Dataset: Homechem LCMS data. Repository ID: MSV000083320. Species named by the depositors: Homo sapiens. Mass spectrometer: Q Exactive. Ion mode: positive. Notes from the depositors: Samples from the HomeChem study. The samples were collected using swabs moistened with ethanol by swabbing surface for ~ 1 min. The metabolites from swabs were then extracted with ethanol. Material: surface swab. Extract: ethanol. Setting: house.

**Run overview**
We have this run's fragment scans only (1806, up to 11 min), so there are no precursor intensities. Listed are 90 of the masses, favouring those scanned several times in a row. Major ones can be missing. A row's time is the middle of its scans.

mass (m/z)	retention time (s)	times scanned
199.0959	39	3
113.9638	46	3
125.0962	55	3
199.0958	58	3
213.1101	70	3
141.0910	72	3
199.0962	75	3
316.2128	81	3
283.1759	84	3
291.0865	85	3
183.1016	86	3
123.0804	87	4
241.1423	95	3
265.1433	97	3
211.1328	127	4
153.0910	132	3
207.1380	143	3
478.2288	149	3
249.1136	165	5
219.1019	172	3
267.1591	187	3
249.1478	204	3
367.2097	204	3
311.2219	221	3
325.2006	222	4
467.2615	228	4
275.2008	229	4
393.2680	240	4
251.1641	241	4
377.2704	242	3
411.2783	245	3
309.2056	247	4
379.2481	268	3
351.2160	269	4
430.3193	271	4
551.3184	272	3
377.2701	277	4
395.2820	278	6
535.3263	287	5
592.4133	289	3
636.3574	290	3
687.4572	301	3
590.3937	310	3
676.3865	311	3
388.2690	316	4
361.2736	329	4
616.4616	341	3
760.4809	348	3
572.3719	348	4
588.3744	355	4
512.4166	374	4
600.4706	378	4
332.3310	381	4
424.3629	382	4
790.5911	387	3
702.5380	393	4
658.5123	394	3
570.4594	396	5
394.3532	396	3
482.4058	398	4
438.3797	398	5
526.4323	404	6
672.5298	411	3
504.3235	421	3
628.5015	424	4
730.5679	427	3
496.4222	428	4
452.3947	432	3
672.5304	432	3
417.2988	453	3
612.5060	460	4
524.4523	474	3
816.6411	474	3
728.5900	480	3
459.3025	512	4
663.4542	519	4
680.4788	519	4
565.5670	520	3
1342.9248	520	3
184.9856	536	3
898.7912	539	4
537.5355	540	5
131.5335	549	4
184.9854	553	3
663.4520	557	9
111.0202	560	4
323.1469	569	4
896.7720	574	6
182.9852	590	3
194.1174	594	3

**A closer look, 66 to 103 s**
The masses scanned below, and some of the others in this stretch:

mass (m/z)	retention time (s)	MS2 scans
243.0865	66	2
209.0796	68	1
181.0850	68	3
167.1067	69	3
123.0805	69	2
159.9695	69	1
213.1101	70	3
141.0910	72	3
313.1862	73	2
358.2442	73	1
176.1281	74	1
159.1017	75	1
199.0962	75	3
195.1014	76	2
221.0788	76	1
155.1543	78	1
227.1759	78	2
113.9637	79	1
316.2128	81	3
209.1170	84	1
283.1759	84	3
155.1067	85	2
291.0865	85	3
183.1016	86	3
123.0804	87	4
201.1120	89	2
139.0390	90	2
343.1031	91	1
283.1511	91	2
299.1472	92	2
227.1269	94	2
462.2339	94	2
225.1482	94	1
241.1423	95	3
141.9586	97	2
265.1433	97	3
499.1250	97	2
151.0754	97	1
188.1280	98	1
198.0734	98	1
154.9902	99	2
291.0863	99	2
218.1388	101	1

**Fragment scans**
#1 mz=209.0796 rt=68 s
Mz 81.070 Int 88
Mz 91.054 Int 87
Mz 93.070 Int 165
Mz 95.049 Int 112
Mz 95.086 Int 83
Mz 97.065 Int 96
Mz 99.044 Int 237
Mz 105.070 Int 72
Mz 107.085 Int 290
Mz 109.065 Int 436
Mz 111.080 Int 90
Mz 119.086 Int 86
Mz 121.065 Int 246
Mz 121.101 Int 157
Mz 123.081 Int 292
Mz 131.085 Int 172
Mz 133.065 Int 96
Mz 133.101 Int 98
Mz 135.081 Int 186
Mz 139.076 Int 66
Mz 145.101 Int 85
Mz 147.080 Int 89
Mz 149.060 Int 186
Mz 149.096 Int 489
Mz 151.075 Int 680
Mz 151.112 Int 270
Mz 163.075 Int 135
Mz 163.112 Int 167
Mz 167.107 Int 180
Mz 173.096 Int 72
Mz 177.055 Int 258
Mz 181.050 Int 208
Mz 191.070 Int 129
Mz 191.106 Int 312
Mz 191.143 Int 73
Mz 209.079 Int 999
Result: Losses from the precursor: CH2O2 to 163.075. Small ions: 149.096 C10H13O+, 139.076 C8H11O2+, 135.081 C9H11O+, 133.101 C10H13+, 131.085 C10H11+, 123.081 C8H11O+, 121.101 C9H13+, 121.065 C8H9O+, 119.086 C9H11+, 109.065 C7H9O+, 107.085 C8H11+, 105.070 C8H9+, 99.044 C5H7O2+, 97.065 C6H9O+, 95.086 C7H11+, 95.049 C6H7O+, 93.070 C7H9+, 91.054 C7H7+, 81.070 C6H9+.

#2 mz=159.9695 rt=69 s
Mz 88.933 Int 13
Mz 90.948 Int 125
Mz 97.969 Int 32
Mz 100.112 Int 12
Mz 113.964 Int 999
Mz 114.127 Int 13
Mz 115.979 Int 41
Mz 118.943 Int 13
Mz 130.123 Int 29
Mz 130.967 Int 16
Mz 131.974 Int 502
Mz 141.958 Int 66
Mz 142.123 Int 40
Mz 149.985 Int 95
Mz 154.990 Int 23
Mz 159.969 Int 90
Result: Reads as inorganic or metal-containing ion.

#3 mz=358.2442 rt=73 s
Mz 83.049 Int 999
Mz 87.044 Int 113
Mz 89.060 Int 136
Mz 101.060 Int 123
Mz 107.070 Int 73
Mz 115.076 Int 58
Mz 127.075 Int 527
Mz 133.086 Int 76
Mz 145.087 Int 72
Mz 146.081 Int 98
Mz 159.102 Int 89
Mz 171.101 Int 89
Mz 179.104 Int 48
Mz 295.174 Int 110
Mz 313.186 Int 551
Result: Tentative composition C15H36NO8+.
Annotated peaks:
  83.049 C5H7O+
  87.044 C4H7O2+
  89.060 C4H9O2+
  101.060 C5H9O2+
  107.070 C4H11O3+
  115.076 C6H11O2+
  127.075 C7H11O2+
  133.086 C6H13O3+
  145.087 C7H13O3+
  159.102 C8H15O3+
  171.101 C9H15O3+
  313.186 C13H29O8+ loss of C2H7N

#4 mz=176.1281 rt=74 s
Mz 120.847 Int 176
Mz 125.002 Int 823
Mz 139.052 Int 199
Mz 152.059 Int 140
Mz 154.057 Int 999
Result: Tentative composition C8H18NO3+.

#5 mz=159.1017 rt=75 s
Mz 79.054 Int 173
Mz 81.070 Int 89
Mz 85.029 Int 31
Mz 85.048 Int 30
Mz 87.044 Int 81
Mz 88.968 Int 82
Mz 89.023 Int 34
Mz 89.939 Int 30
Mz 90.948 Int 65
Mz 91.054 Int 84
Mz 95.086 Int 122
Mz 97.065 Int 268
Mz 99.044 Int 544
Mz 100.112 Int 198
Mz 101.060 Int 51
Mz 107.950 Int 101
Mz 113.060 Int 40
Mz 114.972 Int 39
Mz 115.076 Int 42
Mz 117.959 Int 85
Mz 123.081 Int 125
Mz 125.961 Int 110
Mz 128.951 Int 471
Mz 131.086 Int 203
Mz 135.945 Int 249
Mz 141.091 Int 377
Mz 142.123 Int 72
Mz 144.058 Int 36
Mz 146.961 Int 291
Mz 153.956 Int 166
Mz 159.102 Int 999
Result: C8H15O3+; most likely C8H14O3 as [M+H]+. No structure assigned.

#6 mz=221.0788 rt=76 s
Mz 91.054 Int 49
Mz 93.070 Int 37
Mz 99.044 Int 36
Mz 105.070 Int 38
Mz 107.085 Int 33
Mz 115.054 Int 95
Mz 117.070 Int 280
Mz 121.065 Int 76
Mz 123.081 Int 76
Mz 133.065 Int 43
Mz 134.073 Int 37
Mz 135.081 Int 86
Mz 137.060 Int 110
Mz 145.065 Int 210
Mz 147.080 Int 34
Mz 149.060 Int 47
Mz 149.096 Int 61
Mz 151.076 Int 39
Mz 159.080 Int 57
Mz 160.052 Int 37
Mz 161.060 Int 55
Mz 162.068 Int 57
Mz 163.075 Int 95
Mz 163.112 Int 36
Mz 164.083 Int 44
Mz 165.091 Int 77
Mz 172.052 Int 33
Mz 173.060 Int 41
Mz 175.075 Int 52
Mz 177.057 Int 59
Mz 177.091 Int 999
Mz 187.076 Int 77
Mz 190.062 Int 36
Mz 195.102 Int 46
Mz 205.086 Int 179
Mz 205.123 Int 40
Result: Composition C10H14NaO4+; not identified further. Another ion of the same compound would help confirm this.

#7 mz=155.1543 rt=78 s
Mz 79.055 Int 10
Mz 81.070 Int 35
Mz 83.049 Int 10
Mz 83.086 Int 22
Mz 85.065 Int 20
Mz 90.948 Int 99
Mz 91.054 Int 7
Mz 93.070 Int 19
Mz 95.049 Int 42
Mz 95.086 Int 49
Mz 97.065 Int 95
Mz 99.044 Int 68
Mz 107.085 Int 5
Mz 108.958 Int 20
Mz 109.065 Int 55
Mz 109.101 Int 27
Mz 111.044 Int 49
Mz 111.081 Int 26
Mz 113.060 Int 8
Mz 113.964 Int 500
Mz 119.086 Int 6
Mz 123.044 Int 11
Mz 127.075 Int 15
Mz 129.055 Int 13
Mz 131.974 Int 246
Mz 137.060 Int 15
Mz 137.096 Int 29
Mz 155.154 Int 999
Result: Tentative composition C9H19N2+. Another ion of the same compound would help confirm this.

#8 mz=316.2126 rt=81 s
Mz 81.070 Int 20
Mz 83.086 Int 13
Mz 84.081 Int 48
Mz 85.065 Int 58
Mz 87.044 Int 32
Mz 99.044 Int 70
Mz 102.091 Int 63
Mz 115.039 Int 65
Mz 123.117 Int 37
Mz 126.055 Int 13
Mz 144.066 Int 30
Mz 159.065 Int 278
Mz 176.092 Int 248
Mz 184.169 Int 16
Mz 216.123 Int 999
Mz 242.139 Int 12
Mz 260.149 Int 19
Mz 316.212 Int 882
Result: Tentatively COC(=O)CCC(=O)OCCN1C(C)(C)CC(O)CC1(C)C (C16H29NO5, [M+H]+).
Annotated peaks:
  84.081 C5H10N+
  85.065 C5H9O+
  99.044 C5H7O2+
  102.091 C5H12NO+
  115.039 C5H7O3+
  159.065 C7H11O4+ loss of C9H19NO
  176.092 C7H14NO4+ loss of C9H16O
  216.123 C10H18NO4+ loss of C6H12O
  316.212 C16H30NO5+ (precursor)
Candidates for C16H29NO5 [M+H]+, with the chance of each:
  COC(=O)CCC(=O)OCCN1C(C)(C)CC(O)CC1(C)C: 66%
  C=C(CC(=O)OC)OOCCN1C(C)(C)CC(O)CC1(C)C: 6%
  COC(=O)CCC(=O)OCCN1C(C)(C)CCC(O)C1(C)C: 3%
  other: 25%

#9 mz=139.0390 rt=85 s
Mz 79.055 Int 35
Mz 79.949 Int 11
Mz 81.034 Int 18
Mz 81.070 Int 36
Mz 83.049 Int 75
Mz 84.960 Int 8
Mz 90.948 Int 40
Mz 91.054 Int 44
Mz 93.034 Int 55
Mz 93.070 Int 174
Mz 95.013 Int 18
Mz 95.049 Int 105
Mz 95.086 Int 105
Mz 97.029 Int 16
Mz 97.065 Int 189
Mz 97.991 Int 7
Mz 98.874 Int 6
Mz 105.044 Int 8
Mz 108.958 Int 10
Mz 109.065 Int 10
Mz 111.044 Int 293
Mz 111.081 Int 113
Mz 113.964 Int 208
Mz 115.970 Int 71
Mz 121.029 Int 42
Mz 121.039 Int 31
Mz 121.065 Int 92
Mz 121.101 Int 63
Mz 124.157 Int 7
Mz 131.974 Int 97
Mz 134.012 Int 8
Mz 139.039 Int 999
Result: Composition C7H7O3+; not identified further.

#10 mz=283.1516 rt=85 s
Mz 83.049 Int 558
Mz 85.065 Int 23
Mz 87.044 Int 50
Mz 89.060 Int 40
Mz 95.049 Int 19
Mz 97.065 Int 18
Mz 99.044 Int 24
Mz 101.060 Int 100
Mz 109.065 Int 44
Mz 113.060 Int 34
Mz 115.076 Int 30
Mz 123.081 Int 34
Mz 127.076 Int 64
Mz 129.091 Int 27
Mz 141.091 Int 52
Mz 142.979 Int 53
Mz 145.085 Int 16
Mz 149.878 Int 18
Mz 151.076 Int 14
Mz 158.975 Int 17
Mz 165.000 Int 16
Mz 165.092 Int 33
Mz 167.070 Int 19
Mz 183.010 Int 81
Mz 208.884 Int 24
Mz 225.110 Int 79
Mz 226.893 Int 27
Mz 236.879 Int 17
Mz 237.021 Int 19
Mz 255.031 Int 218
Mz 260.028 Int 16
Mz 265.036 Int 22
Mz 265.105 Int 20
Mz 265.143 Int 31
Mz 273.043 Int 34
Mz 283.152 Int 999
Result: C13H24NaO5+; most likely C13H24O5 as [M+Na]+. No structure assigned.
Annotated peaks:
  83.049 C5H7O+
  85.065 C5H9O+ loss of C8H15NaO4
  87.044 C4H7O2+ loss of C9H17NaO3
  89.060 C4H9O2+ loss of C9H15NaO3
  99.044 C5H7O2+ loss of C8H17NaO3
  101.060 C5H9O2+ loss of C8H15NaO3
  109.065 C7H9O+
  113.060 C6H9O2+ loss of C7H15NaO3
  115.076 C6H11O2+ loss of C7H13NaO3
  123.081 C8H11O+
  127.076 C7H11O2+ loss of C6H13NaO3
  129.091 C7H13O2+ loss of C6H11NaO3
  141.091 C8H13O2+ loss of C5H11NaO3
  165.092 C10H13O2+
  225.110 C10H18NaO4+ loss of C3H6O
  283.152 C13H24NaO5+ (precursor)

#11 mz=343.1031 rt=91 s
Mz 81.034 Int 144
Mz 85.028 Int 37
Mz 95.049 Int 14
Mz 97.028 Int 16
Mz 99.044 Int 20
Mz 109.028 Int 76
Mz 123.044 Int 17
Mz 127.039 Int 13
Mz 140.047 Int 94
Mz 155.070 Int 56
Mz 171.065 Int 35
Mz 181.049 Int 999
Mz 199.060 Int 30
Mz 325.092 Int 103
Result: Tentatively COc1cc(C(=O)OCC2OC(O)C(O)C(O)C2O)cc(OC)c1O or a related isomer (C15H20O10, [M+H-H2O]+). Likely class: Tannins.
Annotated peaks:
  81.034 C5H5O+
  109.028 C6H5O2+
  155.070 C8H11O3+ loss of C7H8O6
  181.049 C9H9O4+ loss of C6H10O5
  325.092 C15H17O8+ loss of H2O

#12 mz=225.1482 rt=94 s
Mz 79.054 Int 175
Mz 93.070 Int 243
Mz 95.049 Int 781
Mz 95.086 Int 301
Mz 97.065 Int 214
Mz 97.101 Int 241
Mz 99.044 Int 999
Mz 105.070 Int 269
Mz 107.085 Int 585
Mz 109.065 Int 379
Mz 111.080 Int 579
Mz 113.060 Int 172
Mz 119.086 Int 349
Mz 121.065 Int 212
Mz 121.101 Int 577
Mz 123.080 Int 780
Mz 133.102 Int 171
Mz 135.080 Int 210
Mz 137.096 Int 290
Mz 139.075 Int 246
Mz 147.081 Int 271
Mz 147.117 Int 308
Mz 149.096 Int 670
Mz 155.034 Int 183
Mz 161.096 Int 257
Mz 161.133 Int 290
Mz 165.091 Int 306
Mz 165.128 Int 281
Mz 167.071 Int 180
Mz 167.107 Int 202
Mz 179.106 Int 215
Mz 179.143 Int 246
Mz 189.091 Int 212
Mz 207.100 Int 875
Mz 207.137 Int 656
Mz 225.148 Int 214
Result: C13H21O3+; most likely C13H20O3 as [M+H]+. No structure assigned.
Annotated peaks:
  79.054 C6H7+ loss of C7H14O3
  93.070 C7H9+ loss of C6H12O3
  95.049 C6H7O+ loss of C7H14O2
  95.086 C7H11+ loss of C6H10O3
  97.065 C6H9O+ loss of C7H12O2
  97.101 C7H13+ loss of C6H8O3
  99.044 C5H7O2+ loss of C8H14O
  105.070 C8H9+ loss of C5H12O3
  107.085 C8H11+ loss of C5H10O3
  109.065 C7H9O+ loss of C6H12O2
  111.080 C7H11O+ loss of C6H10O2
  113.060 C6H9O2+ loss of C7H12O
  119.086 C9H11+ loss of C4H10O3
  121.065 C8H9O+ loss of C5H12O2
  121.101 C9H13+ loss of C4H8O3
  123.080 C8H11O+ loss of C5H10O2
  133.102 C10H13+ loss of C3H8O3
  135.080 C9H11O+ loss of C4H10O2
  137.096 C9H13O+ loss of C4H8O2
  139.075 C8H11O2+ loss of C5H10O
  147.081 C10H11O+
  147.117 C11H15+ loss of C2H6O3
  149.096 C10H13O+ loss of C3H8O2
  161.096 C11H13O+
  161.133 C12H17+ loss of CH2O2 + H2O
  165.091 C10H13O2+ loss of C3H8O
  165.128 C11H17O+ loss of C2H4O2
  167.071 C9H11O3+ loss of C4H10
  167.107 C10H15O2+ loss of C3H6O
  179.106 C11H15O2+ loss of C2H6O
  179.143 C12H19O+ loss of CH2O2
  225.148 C13H21O3+ (precursor)

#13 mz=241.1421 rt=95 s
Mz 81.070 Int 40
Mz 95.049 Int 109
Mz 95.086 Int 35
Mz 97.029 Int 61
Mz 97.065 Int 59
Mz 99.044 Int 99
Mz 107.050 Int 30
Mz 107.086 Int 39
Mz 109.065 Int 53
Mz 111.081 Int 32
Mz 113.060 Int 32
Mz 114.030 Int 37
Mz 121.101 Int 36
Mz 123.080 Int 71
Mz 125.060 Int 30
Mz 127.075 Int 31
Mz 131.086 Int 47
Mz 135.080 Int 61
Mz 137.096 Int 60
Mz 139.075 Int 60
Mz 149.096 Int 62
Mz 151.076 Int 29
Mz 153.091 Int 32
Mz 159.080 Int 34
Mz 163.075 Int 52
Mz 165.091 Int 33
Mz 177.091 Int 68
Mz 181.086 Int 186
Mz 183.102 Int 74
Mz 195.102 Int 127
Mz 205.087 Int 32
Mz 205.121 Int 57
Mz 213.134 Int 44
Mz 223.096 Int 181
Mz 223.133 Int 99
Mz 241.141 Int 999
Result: Losses from the precursor: H2O to 223.133, 2 H2O to 205.121. Small ions: 153.091 C9H13O2+, 151.076 C9H11O2+, 149.096 C10H13O+, 137.096 C9H13O+, 135.080 C9H11O+, 127.075 C7H11O2+, 125.060 C7H9O2+, 123.080 C8H11O+, 121.101 C9H13+, 113.060 C6H9O2+, 111.081 C7H11O+, 109.065 C7H9O+, 107.086 C8H11+, 107.050 C7H7O+, 99.044 C5H7O2+, 97.065 C6H9O+, 97.029 C5H5O2+, 95.086 C7H11+, 95.049 C6H7O+, 81.070 C6H9+.

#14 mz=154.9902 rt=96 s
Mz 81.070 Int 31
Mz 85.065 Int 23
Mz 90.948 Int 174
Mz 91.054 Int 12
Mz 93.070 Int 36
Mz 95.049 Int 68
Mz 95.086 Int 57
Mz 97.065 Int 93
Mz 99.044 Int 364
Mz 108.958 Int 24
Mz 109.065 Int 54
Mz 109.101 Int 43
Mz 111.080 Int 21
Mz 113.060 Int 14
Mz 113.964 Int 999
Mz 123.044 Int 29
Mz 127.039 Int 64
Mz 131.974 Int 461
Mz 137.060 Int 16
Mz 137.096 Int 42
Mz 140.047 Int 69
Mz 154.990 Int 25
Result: Likely iron adduct ion: FeC4H7N2O+.

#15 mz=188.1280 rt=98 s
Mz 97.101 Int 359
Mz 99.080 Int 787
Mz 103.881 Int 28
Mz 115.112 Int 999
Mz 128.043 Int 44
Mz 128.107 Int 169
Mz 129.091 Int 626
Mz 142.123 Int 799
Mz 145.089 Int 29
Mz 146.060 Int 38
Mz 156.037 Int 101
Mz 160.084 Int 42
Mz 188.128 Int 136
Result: Tentatively 2-amino-4-oxononanoic acid, CCCCCC(=O)CC(N)C(=O)O (C9H17NO3, [M+H]+). Likely class: Carboxylic acids and derivatives.
Annotated peaks:
  97.101 C7H13+ loss of C2H5NO3
  99.080 C6H11O+ loss of C3H7NO2
  115.112 C7H15O+ loss of C2H3NO2
  128.107 C7H14NO+ loss of C2H4O2
  129.091 C7H13O2+ loss of C2H5NO
  142.123 C8H16NO+ loss of CH2O2
  188.128 C9H18NO3+ (precursor)
Candidates for C9H17NO3 [M+H]+, with the chance of each:
  2-amino-4-oxononanoic acid, CCCCCC(=O)CC(N)C(=O)O: 52%
  other: 48%

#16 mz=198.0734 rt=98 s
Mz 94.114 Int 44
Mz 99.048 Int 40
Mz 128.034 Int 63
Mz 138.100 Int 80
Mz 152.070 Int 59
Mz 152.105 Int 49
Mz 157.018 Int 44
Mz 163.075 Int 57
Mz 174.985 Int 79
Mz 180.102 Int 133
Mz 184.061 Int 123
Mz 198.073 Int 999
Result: Tentative composition C7H13NNaO4+. The call may need more than this one scan.

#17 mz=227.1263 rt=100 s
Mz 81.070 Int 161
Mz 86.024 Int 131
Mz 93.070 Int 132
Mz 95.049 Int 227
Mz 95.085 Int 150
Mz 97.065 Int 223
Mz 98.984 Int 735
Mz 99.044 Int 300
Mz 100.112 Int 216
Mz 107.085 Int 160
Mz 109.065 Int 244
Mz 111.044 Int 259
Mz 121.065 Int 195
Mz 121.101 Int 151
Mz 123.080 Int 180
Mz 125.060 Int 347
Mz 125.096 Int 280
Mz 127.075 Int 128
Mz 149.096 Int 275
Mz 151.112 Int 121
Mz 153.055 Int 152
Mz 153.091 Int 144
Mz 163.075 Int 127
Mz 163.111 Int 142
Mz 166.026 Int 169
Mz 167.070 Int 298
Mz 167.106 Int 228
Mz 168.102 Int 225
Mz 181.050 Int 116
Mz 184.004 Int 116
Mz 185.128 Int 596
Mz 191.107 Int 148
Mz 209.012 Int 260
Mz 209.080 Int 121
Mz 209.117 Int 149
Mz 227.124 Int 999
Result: Losses from the precursor: H2O to 209.117, CH2O2 + H2O to 163.111, C5H8O4 to 95.085. Small ions: 153.055 C8H9O3+, 151.112 C10H15O+, 149.096 C10H13O+, 127.075 C7H11O2+, 125.096 C8H13O+, 125.060 C7H9O2+, 123.080 C8H11O+, 121.101 C9H13+, 121.065 C8H9O+, 111.044 C6H7O2+, 109.065 C7H9O+, 107.085 C8H11+, 99.044 C5H7O2+, 97.065 C6H9O+, 95.085 C7H11+, 95.049 C6H7O+, 93.070 C7H9+, 81.070 C6H9+.

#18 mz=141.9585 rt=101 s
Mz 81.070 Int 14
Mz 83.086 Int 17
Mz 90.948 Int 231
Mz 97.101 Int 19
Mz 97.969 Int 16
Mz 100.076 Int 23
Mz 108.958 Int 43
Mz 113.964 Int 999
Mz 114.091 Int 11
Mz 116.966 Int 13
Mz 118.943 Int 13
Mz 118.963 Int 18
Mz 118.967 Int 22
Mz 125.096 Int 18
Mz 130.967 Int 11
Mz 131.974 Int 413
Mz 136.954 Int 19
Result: Reads as inorganic or metal-containing ion.

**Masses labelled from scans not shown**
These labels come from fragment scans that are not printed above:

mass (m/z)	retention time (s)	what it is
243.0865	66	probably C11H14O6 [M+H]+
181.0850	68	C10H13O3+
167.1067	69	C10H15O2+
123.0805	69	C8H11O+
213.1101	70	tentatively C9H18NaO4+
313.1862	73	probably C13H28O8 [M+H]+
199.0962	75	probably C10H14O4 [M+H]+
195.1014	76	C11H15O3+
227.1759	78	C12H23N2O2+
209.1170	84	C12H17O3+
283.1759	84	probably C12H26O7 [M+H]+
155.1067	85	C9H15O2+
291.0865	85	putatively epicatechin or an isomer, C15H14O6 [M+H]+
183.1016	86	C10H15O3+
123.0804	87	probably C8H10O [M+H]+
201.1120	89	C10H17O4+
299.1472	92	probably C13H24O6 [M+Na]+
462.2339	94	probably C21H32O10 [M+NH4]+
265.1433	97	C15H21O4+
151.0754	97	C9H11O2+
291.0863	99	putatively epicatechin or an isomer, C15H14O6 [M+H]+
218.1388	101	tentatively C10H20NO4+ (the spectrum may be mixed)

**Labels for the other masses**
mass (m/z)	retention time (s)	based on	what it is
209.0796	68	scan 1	unknown
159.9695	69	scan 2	probably an inorganic or metal-containing ion
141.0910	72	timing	probably [M+H-H2O]+ of the molecule that gives 159.1017 (C8H14O3)
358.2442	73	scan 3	tentatively C15H36NO8+
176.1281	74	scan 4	tentatively C8H18NO3+
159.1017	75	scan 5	probably C8H14O3 [M+H]+
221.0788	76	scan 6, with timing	probably [M+Na]+ of the molecule that gives 199.0962 (C10H14O4)
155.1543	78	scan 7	tentatively C9H19N2+
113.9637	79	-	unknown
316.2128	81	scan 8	tentatively COC(=O)CCC(=O)OCCN1C(C)(C)CC(O)CC1(C)C, C16H29NO5 [M+H]+, usually a lab contaminant
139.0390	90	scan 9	probably C7H7O3+
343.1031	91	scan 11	tentatively COc1cc(C(=O)OCC2OC(O)C(O)C(O)C2O)cc(OC)c1O or an isomer, C15H20O10 [M+H-H2O]+
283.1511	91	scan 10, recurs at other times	probably C13H24O5 [M+Na]+ (perhaps background, or a peak's tail)
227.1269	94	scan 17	unknown
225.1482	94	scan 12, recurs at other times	probably C13H20O3 [M+H]+ (perhaps background, or a peak's tail)
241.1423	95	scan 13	unknown
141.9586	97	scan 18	probably an inorganic or metal-containing ion
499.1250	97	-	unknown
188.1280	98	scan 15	tentatively 2-amino-4-oxononanoic acid, C9H17NO3 [M+H]+
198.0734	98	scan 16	tentatively C7H13NNaO4+
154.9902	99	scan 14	probably an iron adduct ion

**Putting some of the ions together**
- At 75 s, 2 masses probably come from one molecule, C8H14O3: 159.1017 [M+H]+ and 141.0910 [M+H-H2O]+.
- At 75 s, 2 masses probably come from one molecule, C10H14O4: 199.0962 [M+H]+ and 221.0788 [M+Na]+.